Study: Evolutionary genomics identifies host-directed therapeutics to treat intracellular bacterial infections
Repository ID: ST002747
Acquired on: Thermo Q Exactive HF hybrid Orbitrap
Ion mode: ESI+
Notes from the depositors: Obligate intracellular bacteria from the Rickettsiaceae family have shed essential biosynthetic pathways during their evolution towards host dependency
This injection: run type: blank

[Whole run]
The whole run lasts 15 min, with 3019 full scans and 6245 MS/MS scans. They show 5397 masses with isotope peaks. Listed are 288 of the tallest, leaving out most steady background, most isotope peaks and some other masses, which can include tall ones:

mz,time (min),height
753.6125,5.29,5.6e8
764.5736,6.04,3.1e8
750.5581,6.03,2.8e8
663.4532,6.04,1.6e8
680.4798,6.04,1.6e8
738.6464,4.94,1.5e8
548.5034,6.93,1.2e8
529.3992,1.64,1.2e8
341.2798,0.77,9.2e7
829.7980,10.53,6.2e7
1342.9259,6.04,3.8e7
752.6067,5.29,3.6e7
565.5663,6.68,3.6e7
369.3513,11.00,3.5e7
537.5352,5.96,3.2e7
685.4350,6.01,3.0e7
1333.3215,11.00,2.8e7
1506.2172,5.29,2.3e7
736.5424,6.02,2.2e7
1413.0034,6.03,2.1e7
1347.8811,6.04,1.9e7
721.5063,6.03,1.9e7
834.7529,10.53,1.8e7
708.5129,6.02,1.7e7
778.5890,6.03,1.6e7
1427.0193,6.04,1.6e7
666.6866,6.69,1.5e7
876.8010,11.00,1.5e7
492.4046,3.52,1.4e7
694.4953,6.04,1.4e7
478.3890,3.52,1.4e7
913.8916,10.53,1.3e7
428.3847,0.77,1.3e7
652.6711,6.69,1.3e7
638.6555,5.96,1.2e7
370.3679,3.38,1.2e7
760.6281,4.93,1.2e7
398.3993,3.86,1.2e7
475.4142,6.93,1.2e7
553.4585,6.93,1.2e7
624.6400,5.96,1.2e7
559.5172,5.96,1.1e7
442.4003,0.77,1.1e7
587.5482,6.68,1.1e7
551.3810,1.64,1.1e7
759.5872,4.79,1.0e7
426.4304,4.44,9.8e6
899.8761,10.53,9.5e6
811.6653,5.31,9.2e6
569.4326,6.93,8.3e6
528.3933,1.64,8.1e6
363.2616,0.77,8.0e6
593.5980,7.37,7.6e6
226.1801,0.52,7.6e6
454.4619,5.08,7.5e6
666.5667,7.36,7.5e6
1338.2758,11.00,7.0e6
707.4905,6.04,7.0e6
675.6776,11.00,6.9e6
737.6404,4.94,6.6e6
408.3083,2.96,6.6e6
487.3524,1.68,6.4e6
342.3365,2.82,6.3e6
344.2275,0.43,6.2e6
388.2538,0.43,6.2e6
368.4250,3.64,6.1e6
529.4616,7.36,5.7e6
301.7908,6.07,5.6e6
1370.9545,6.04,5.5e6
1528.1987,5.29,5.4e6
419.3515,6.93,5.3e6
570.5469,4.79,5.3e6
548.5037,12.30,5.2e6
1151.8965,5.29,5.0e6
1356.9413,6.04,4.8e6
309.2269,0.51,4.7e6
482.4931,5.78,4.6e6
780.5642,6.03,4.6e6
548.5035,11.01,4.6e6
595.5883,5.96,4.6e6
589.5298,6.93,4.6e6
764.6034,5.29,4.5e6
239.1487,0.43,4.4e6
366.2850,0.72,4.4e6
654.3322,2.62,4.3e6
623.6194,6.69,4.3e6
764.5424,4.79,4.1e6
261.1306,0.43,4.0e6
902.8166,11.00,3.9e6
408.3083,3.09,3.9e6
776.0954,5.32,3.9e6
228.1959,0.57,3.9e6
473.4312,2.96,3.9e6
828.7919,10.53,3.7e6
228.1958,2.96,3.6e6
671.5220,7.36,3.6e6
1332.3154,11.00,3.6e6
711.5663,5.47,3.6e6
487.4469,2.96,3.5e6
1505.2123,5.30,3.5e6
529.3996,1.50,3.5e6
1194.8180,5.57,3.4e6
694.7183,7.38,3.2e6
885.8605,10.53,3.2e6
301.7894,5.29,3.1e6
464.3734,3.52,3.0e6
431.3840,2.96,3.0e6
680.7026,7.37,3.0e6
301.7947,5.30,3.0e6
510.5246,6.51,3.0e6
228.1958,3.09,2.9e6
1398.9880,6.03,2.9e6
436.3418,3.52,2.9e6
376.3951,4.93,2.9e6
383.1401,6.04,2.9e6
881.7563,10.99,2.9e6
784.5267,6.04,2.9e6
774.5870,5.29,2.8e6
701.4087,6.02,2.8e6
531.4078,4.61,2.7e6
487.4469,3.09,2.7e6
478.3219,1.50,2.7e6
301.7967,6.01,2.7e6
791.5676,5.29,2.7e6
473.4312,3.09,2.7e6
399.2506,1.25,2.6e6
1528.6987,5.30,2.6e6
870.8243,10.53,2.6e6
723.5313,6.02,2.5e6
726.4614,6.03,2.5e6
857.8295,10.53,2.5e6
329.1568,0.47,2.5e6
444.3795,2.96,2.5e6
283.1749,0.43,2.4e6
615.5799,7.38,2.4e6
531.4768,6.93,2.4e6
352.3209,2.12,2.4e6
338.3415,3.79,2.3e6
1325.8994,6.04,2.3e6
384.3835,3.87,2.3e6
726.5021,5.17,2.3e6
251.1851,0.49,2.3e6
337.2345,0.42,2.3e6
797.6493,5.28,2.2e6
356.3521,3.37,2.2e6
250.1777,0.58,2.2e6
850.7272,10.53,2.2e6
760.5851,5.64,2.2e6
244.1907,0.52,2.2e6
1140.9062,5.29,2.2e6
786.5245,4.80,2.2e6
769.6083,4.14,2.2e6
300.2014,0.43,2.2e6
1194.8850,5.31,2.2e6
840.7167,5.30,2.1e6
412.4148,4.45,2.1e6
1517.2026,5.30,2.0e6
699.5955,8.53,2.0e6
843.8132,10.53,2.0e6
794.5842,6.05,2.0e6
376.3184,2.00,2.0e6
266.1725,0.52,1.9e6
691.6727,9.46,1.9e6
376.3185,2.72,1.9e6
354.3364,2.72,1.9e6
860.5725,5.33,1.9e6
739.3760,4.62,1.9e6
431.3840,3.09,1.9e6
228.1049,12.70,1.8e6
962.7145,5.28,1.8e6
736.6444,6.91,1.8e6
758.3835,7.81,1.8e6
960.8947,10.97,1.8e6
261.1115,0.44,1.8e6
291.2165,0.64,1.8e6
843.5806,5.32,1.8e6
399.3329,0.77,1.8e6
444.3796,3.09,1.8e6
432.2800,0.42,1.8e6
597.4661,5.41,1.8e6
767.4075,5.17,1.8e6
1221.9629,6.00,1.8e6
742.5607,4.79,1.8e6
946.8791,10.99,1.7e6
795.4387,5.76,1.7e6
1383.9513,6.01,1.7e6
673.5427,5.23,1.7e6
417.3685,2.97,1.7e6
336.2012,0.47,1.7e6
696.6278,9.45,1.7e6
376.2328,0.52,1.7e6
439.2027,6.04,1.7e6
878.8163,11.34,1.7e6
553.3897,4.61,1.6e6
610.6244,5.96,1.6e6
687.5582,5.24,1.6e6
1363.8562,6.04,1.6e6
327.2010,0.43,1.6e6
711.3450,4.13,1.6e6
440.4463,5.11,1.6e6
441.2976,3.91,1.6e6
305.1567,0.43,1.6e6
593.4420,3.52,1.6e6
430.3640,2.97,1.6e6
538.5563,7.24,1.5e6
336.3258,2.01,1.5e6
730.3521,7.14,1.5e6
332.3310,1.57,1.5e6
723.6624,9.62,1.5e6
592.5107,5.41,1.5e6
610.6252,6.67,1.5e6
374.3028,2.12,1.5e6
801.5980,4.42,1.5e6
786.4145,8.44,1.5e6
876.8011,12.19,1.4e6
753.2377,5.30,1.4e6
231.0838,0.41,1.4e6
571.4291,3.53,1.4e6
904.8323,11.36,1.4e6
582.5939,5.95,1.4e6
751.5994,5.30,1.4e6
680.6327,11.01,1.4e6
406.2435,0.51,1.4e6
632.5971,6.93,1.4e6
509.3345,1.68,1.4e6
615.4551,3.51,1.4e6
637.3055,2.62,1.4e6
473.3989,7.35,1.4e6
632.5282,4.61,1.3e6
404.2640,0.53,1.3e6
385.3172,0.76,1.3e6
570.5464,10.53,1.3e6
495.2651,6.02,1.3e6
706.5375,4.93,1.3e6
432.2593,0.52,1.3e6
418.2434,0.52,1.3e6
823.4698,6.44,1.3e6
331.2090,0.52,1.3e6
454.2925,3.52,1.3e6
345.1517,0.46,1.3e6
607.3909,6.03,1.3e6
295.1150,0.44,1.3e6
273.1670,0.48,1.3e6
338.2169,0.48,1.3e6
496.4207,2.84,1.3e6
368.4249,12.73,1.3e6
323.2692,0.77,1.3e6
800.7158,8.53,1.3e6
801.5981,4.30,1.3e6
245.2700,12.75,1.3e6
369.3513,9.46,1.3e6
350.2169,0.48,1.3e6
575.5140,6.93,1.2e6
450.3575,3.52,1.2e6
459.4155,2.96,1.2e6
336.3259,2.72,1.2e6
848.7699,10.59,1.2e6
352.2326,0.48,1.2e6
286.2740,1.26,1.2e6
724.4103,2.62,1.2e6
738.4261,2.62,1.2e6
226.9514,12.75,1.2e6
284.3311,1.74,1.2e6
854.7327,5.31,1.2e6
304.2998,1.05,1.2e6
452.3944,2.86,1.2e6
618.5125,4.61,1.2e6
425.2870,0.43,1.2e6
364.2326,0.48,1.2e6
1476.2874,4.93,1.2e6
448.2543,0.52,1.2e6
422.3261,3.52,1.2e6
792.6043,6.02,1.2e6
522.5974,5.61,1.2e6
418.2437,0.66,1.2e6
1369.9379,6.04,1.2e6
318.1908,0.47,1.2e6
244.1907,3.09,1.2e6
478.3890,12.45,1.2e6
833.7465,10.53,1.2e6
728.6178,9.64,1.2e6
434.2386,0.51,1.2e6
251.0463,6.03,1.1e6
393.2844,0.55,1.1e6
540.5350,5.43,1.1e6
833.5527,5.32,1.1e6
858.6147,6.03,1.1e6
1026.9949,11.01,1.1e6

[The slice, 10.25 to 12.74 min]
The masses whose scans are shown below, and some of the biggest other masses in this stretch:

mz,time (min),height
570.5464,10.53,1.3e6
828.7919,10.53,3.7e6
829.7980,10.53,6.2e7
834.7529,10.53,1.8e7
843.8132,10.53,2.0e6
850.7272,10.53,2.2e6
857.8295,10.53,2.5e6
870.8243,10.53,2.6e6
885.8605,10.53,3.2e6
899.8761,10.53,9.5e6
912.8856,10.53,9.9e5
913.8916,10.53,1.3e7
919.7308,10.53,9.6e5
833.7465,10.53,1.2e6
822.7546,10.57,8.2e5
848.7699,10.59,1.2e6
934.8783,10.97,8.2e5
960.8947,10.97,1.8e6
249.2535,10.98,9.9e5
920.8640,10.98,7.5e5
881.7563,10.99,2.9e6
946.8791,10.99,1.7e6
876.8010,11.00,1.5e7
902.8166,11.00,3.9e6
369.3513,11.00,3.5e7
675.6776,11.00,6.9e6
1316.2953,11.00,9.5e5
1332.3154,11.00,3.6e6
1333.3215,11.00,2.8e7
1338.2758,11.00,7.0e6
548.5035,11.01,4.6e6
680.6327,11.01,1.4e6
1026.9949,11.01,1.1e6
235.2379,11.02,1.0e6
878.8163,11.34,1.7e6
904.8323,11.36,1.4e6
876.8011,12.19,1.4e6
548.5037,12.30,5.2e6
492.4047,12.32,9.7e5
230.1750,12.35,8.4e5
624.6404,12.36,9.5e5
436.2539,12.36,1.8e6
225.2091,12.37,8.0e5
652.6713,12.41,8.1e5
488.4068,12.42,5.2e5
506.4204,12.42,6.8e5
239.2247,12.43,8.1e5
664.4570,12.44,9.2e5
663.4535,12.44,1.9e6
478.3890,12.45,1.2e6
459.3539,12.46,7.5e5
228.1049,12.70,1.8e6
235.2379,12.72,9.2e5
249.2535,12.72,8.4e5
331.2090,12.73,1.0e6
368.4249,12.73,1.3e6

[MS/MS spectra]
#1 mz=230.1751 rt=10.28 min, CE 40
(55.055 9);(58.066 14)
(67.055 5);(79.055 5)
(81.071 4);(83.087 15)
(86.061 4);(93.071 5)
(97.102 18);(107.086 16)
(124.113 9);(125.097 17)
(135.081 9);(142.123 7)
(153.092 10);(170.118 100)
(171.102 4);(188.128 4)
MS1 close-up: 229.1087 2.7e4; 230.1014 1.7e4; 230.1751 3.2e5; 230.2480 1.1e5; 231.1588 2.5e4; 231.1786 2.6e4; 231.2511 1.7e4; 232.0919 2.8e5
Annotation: C12H24NO3+; most likely C12H23NO3 as [M+H]+. No structure assigned. Estimated probability 0.78.
Fragment ions:
  m/z 55.055 C4H7+
  m/z 58.066 C3H8N+
  m/z 67.055 C5H7+
  m/z 79.055 C6H7+
  m/z 83.087 C6H11+
  m/z 86.061 C4H8NO+
  m/z 93.071 C7H9+
  m/z 97.102 C7H13+
  m/z 107.086 C8H11+
  m/z 124.113 C8H14N+
  m/z 125.097 C8H13O+
  m/z 135.081 C9H11O+
  m/z 142.123 C8H16NO+
  m/z 153.092 C9H13O2+
  m/z 170.118 C9H16NO2+
  m/z 171.102 C9H15O3+
  m/z 188.128 C9H18NO3+

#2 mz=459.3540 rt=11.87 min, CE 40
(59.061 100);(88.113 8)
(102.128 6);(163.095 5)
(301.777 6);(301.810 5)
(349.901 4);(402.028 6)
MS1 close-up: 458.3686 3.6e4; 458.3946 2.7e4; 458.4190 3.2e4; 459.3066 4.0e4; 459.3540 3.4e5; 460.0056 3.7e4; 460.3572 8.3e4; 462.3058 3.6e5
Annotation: Fragments with one fitting formula: 102.128 C6H16N+, 88.113 C5H14N+, 59.061 C2H7N2+. Tentative formulas, best first: C23H47N4O5+ 0.41. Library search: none.

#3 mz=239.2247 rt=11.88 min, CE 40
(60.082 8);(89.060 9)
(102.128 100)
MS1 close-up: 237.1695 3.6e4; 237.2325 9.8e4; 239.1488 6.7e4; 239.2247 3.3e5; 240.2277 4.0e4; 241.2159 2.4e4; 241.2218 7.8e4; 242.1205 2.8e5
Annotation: Fragments with one fitting formula: 102.128 C6H16N+. Formula: undetermined. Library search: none.

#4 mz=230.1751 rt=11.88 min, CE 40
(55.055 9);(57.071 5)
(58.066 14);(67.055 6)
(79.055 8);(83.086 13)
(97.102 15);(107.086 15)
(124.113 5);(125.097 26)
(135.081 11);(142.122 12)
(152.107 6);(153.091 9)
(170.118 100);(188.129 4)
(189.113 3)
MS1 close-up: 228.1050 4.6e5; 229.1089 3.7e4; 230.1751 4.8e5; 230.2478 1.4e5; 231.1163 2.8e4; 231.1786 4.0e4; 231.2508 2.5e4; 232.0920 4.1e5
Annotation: C12H24NO3+; most likely C12H23NO3 as [M+H]+. No structure assigned. Estimated probability 0.78. Likely class: Fatty Acyls.
Fragment ions:
  m/z 55.055 C4H7+
  m/z 57.071 C4H9+
  m/z 58.066 C3H8N+
  m/z 67.055 C5H7+
  m/z 79.055 C6H7+
  m/z 83.086 C6H11+
  m/z 97.102 C7H13+
  m/z 107.086 C8H11+
  m/z 124.113 C8H14N+
  m/z 125.097 C8H13O+
  m/z 135.081 C9H11O+
  m/z 152.107 C9H14NO+
  m/z 153.091 C9H13O2+
  m/z 170.118 C9H16NO2+

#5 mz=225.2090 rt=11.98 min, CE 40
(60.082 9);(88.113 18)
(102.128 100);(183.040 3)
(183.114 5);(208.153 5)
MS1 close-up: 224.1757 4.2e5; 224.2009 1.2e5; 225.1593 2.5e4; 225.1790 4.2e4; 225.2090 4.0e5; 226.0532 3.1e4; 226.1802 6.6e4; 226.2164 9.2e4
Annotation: Fragments with one fitting formula: 102.128 C6H16N+, 88.113 C5H14N+, 60.082 C3H10N+. Formula: undetermined. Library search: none.

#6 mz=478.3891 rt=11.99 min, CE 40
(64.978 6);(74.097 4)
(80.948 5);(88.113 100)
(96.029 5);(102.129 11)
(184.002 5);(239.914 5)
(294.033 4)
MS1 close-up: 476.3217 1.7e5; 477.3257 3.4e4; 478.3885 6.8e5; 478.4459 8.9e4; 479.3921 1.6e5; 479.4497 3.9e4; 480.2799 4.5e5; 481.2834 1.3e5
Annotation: Best ion formula, uncertain: C29H52NO4+. Estimated probability 0.74.
Fragment ions:
  m/z 74.097 C4H12N+
  m/z 88.113 C5H14N+
  m/z 96.029 CH6NO4+
  m/z 102.129 C6H16N+

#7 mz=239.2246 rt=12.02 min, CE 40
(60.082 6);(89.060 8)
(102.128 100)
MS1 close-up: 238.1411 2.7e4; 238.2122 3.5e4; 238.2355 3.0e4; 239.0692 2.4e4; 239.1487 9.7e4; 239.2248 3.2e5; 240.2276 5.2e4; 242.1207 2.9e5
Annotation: Fragments with one fitting formula: 102.128 C6H16N+. Formula: undetermined. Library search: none.

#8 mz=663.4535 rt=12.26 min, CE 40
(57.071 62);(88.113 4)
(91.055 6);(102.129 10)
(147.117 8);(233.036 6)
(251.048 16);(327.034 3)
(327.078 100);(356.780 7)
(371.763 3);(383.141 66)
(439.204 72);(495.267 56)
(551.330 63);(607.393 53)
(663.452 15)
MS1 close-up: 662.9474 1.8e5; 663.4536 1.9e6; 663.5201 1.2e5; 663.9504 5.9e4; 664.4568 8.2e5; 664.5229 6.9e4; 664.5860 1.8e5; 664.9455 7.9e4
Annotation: Fragments with one fitting formula: 147.117 C11H15+, 102.129 C6H16N+, 91.055 C7H7+, 57.071 C4H9+. Formula: undetermined. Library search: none.

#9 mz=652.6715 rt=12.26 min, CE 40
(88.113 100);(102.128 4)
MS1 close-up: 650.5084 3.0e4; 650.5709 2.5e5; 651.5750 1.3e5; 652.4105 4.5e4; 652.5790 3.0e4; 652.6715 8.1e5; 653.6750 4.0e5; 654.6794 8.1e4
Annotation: Fragments with one fitting formula: 88.113 C5H14N+. Tentative formulas, best first: C41H86N3O2+ 0.40. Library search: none.

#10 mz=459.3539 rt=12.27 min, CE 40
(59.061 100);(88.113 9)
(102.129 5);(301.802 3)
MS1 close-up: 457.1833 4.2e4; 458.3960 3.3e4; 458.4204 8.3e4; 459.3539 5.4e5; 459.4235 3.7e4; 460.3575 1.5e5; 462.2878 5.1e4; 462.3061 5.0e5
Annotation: Fragments with one fitting formula: 102.129 C6H16N+, 88.113 C5H14N+, 59.061 C2H7N2+. Tentative formulas, best first: C23H47N4O5+ 0.30. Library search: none.

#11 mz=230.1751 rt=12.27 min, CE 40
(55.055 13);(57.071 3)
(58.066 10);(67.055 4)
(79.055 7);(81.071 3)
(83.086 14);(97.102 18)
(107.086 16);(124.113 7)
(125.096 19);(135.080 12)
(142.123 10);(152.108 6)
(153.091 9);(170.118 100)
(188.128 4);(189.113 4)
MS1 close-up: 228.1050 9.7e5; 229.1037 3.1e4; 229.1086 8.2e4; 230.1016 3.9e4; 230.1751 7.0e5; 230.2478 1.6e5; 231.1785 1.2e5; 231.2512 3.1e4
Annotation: C12H24NO3+; most likely C12H23NO3 as [M+H]+. No structure assigned. Estimated probability 0.78.
Fragment ions:
  m/z 55.055 C4H7+
  m/z 58.066 C3H8N+
  m/z 67.055 C5H7+
  m/z 79.055 C6H7+
  m/z 83.086 C6H11+
  m/z 97.102 C7H13+
  m/z 107.086 C8H11+
  m/z 124.113 C8H14N+
  m/z 125.096 C8H13O+
  m/z 135.080 C9H11O+
  m/z 142.123 C8H16NO+
  m/z 152.108 C9H14NO+
  m/z 153.091 C9H13O2+
  m/z 170.118 C9H16NO2+

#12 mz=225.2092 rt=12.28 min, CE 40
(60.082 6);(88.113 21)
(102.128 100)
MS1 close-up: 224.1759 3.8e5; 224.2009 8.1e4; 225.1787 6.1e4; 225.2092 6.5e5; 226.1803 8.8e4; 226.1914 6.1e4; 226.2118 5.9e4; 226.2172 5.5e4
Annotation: Fragments with one fitting formula: 102.128 C6H16N+, 88.113 C5H14N+, 60.082 C3H10N+. Formula: undetermined. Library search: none.

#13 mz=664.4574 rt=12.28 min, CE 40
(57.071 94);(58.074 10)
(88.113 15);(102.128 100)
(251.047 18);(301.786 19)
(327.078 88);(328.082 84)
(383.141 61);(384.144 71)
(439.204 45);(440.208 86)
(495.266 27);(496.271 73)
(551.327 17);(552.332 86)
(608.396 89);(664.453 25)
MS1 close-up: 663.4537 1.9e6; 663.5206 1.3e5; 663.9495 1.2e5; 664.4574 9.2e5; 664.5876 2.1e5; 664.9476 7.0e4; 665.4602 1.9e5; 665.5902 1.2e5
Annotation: Composition C42H64O4P+; not identified further. What was isolated is the M+1 isotope of that ion.

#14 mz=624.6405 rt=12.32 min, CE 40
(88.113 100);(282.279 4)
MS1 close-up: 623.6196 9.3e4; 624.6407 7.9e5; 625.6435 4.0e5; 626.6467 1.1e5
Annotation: Fragments with one fitting formula: 88.113 C5H14N+. Tentative formulas, best first: C39H82N3O2+ 0.29. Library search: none.

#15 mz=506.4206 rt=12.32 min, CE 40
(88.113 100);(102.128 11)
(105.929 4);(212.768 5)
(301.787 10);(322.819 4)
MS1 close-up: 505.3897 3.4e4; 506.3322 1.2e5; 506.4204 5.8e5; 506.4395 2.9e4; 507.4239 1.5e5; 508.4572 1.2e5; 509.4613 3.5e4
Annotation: Tentative formulas, best first: C31H56NO4+ 0.69. If C31H56NO4+: fragment formulas: 102.128 C6H16N+, 88.113 C5H14N+. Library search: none.

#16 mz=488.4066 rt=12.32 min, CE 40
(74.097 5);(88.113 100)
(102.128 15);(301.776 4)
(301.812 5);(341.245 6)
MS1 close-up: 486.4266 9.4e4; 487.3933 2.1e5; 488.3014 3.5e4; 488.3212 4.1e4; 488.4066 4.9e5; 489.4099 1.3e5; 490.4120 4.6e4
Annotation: Fragments with one fitting formula: 102.128 C6H16N+, 88.113 C5H14N+. Formula: undetermined. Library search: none.

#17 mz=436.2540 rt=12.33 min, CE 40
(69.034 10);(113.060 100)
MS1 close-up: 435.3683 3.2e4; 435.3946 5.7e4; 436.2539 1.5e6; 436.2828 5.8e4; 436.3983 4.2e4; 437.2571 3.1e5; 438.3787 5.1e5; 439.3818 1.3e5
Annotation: Best ion formula, uncertain: C20H38NO9+. Estimated probability 0.81.
Fragment ions:
  m/z 69.034 C4H5O+
  m/z 113.060 C6H9O2+

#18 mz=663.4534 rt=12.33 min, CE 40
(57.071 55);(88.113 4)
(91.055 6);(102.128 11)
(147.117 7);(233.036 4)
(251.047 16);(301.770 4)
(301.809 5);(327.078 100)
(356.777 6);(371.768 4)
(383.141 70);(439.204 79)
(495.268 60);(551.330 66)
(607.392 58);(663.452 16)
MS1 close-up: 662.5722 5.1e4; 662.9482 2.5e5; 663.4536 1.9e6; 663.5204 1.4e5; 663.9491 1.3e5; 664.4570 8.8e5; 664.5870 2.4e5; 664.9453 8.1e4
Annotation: Fragments with one fitting formula: 147.117 C11H15+, 102.128 C6H16N+, 91.055 C7H7+, 57.071 C4H9+. Formula: undetermined. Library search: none.

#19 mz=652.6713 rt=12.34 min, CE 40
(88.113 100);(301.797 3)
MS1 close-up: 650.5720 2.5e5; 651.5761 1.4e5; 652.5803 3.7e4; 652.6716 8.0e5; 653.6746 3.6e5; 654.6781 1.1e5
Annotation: Fragments with one fitting formula: 88.113 C5H14N+. Tentative formulas, best first: C41H86N3O2+ 0.50. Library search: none.

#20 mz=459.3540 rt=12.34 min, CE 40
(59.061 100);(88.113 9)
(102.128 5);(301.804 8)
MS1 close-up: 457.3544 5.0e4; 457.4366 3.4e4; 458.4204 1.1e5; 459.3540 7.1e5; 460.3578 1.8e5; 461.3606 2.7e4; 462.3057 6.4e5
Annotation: Tentative formulas, best first: C23H47N4O5+ 0.73. Top candidate: [M+H]+ of C23H46N4O5. If C23H47N4O5+: fragment formulas: 102.128 C6H16N+, 88.113 C5H14N+, 59.061 C2H7N2+. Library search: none.

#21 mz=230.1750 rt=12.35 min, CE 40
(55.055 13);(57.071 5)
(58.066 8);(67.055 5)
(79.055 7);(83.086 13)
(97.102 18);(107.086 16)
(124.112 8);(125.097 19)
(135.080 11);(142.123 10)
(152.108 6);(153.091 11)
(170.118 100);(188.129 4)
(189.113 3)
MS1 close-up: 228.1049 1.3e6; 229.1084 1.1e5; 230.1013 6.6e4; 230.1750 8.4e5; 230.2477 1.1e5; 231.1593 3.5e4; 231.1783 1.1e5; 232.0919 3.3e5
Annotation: C12H24NO3+; most likely C12H23NO3 as [M+H]+. No structure assigned. Estimated probability 0.78. Likely class: Fatty Acyls.
Fragment ions:
  m/z 55.055 C4H7+
  m/z 57.071 C4H9+
  m/z 58.066 C3H8N+
  m/z 67.055 C5H7+
  m/z 79.055 C6H7+
  m/z 83.086 C6H11+
  m/z 97.102 C7H13+
  m/z 107.086 C8H11+
  m/z 124.112 C8H14N+
  m/z 125.097 C8H13O+
  m/z 135.080 C9H11O+
  m/z 142.123 C8H16NO+
  m/z 152.108 C9H14NO+
  m/z 153.091 C9H13O2+
  m/z 170.118 C9H16NO2+

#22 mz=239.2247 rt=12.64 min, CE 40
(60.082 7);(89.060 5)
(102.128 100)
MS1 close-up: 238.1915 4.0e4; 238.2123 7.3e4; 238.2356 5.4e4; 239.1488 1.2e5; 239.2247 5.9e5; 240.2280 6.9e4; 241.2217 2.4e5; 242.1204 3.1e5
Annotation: Fragments with one fitting formula: 102.128 C6H16N+, 60.082 C3H10N+. Formula: undetermined. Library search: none.

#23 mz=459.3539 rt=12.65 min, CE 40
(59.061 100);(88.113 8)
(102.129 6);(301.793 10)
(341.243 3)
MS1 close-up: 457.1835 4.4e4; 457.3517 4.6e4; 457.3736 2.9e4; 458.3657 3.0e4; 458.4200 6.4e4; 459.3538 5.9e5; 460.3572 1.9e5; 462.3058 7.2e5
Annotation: Fragments with one fitting formula: 102.129 C6H16N+, 88.113 C5H14N+, 59.061 C2H7N2+. Tentative formulas, best first: C23H47N4O5+ 0.32. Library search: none.

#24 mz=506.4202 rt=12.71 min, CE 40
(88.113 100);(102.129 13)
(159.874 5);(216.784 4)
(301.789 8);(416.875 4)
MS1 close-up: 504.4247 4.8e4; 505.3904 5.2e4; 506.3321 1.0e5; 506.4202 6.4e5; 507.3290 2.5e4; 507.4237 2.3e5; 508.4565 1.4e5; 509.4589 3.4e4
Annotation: Best ion formula, uncertain: C31H56NO4+. Estimated probability 0.51.
Fragment ions:
  m/z 88.113 C5H14N+
  m/z 102.129 C6H16N+

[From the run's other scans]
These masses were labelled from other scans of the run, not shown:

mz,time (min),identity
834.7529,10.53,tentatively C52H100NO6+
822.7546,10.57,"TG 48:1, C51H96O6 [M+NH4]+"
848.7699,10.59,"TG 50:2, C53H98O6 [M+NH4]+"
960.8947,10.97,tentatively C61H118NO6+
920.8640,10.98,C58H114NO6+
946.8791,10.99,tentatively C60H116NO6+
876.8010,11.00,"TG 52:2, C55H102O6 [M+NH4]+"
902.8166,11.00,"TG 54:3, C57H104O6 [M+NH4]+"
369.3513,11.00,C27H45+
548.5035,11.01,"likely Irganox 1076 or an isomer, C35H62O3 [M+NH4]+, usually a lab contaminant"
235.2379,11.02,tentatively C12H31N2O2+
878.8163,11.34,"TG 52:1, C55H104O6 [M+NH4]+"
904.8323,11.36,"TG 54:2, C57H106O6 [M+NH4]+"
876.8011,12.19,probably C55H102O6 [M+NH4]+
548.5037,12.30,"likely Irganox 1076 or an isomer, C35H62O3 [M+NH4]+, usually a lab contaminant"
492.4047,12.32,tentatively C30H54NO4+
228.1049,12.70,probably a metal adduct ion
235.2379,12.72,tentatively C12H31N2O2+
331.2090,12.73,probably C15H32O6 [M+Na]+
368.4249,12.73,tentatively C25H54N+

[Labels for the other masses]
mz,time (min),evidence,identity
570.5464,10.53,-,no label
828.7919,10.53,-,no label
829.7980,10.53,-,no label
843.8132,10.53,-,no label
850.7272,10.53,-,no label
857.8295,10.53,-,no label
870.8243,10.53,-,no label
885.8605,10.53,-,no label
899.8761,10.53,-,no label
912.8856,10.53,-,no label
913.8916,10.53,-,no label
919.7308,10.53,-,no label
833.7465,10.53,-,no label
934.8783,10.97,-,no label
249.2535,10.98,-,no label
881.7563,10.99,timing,probably [M+Na]+ of the molecule that gives 876.8010 (TG 52:2)
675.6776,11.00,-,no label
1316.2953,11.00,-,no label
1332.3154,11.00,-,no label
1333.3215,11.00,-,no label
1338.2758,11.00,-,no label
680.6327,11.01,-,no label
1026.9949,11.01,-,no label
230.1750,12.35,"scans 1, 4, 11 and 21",probably C12H23NO3 [M+H]+
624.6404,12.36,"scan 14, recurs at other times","no label (perhaps background, or a peak's tail)"
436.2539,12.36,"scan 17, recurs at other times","tentatively C20H38NO9+ (perhaps background, or a peak's tail)"
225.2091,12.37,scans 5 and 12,no label
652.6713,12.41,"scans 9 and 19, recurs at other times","no label (perhaps background, or a peak's tail)"
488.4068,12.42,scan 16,no label
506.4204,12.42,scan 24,tentatively C31H56NO4+
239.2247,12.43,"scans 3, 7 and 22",no label
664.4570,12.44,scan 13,perhaps an isotope peak of C42H64O4P+
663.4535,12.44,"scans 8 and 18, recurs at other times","no label (perhaps background, or a peak's tail)"
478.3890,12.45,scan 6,tentatively C29H52NO4+
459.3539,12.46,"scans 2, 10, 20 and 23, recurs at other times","no label (perhaps background, or a peak's tail)"
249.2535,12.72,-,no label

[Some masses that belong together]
- At 11.00 min, 2 masses probably come from one molecule, TG 52:2 (C55H102O6): 876.8010 [M+NH4]+ and 881.7563 [M+Na]+.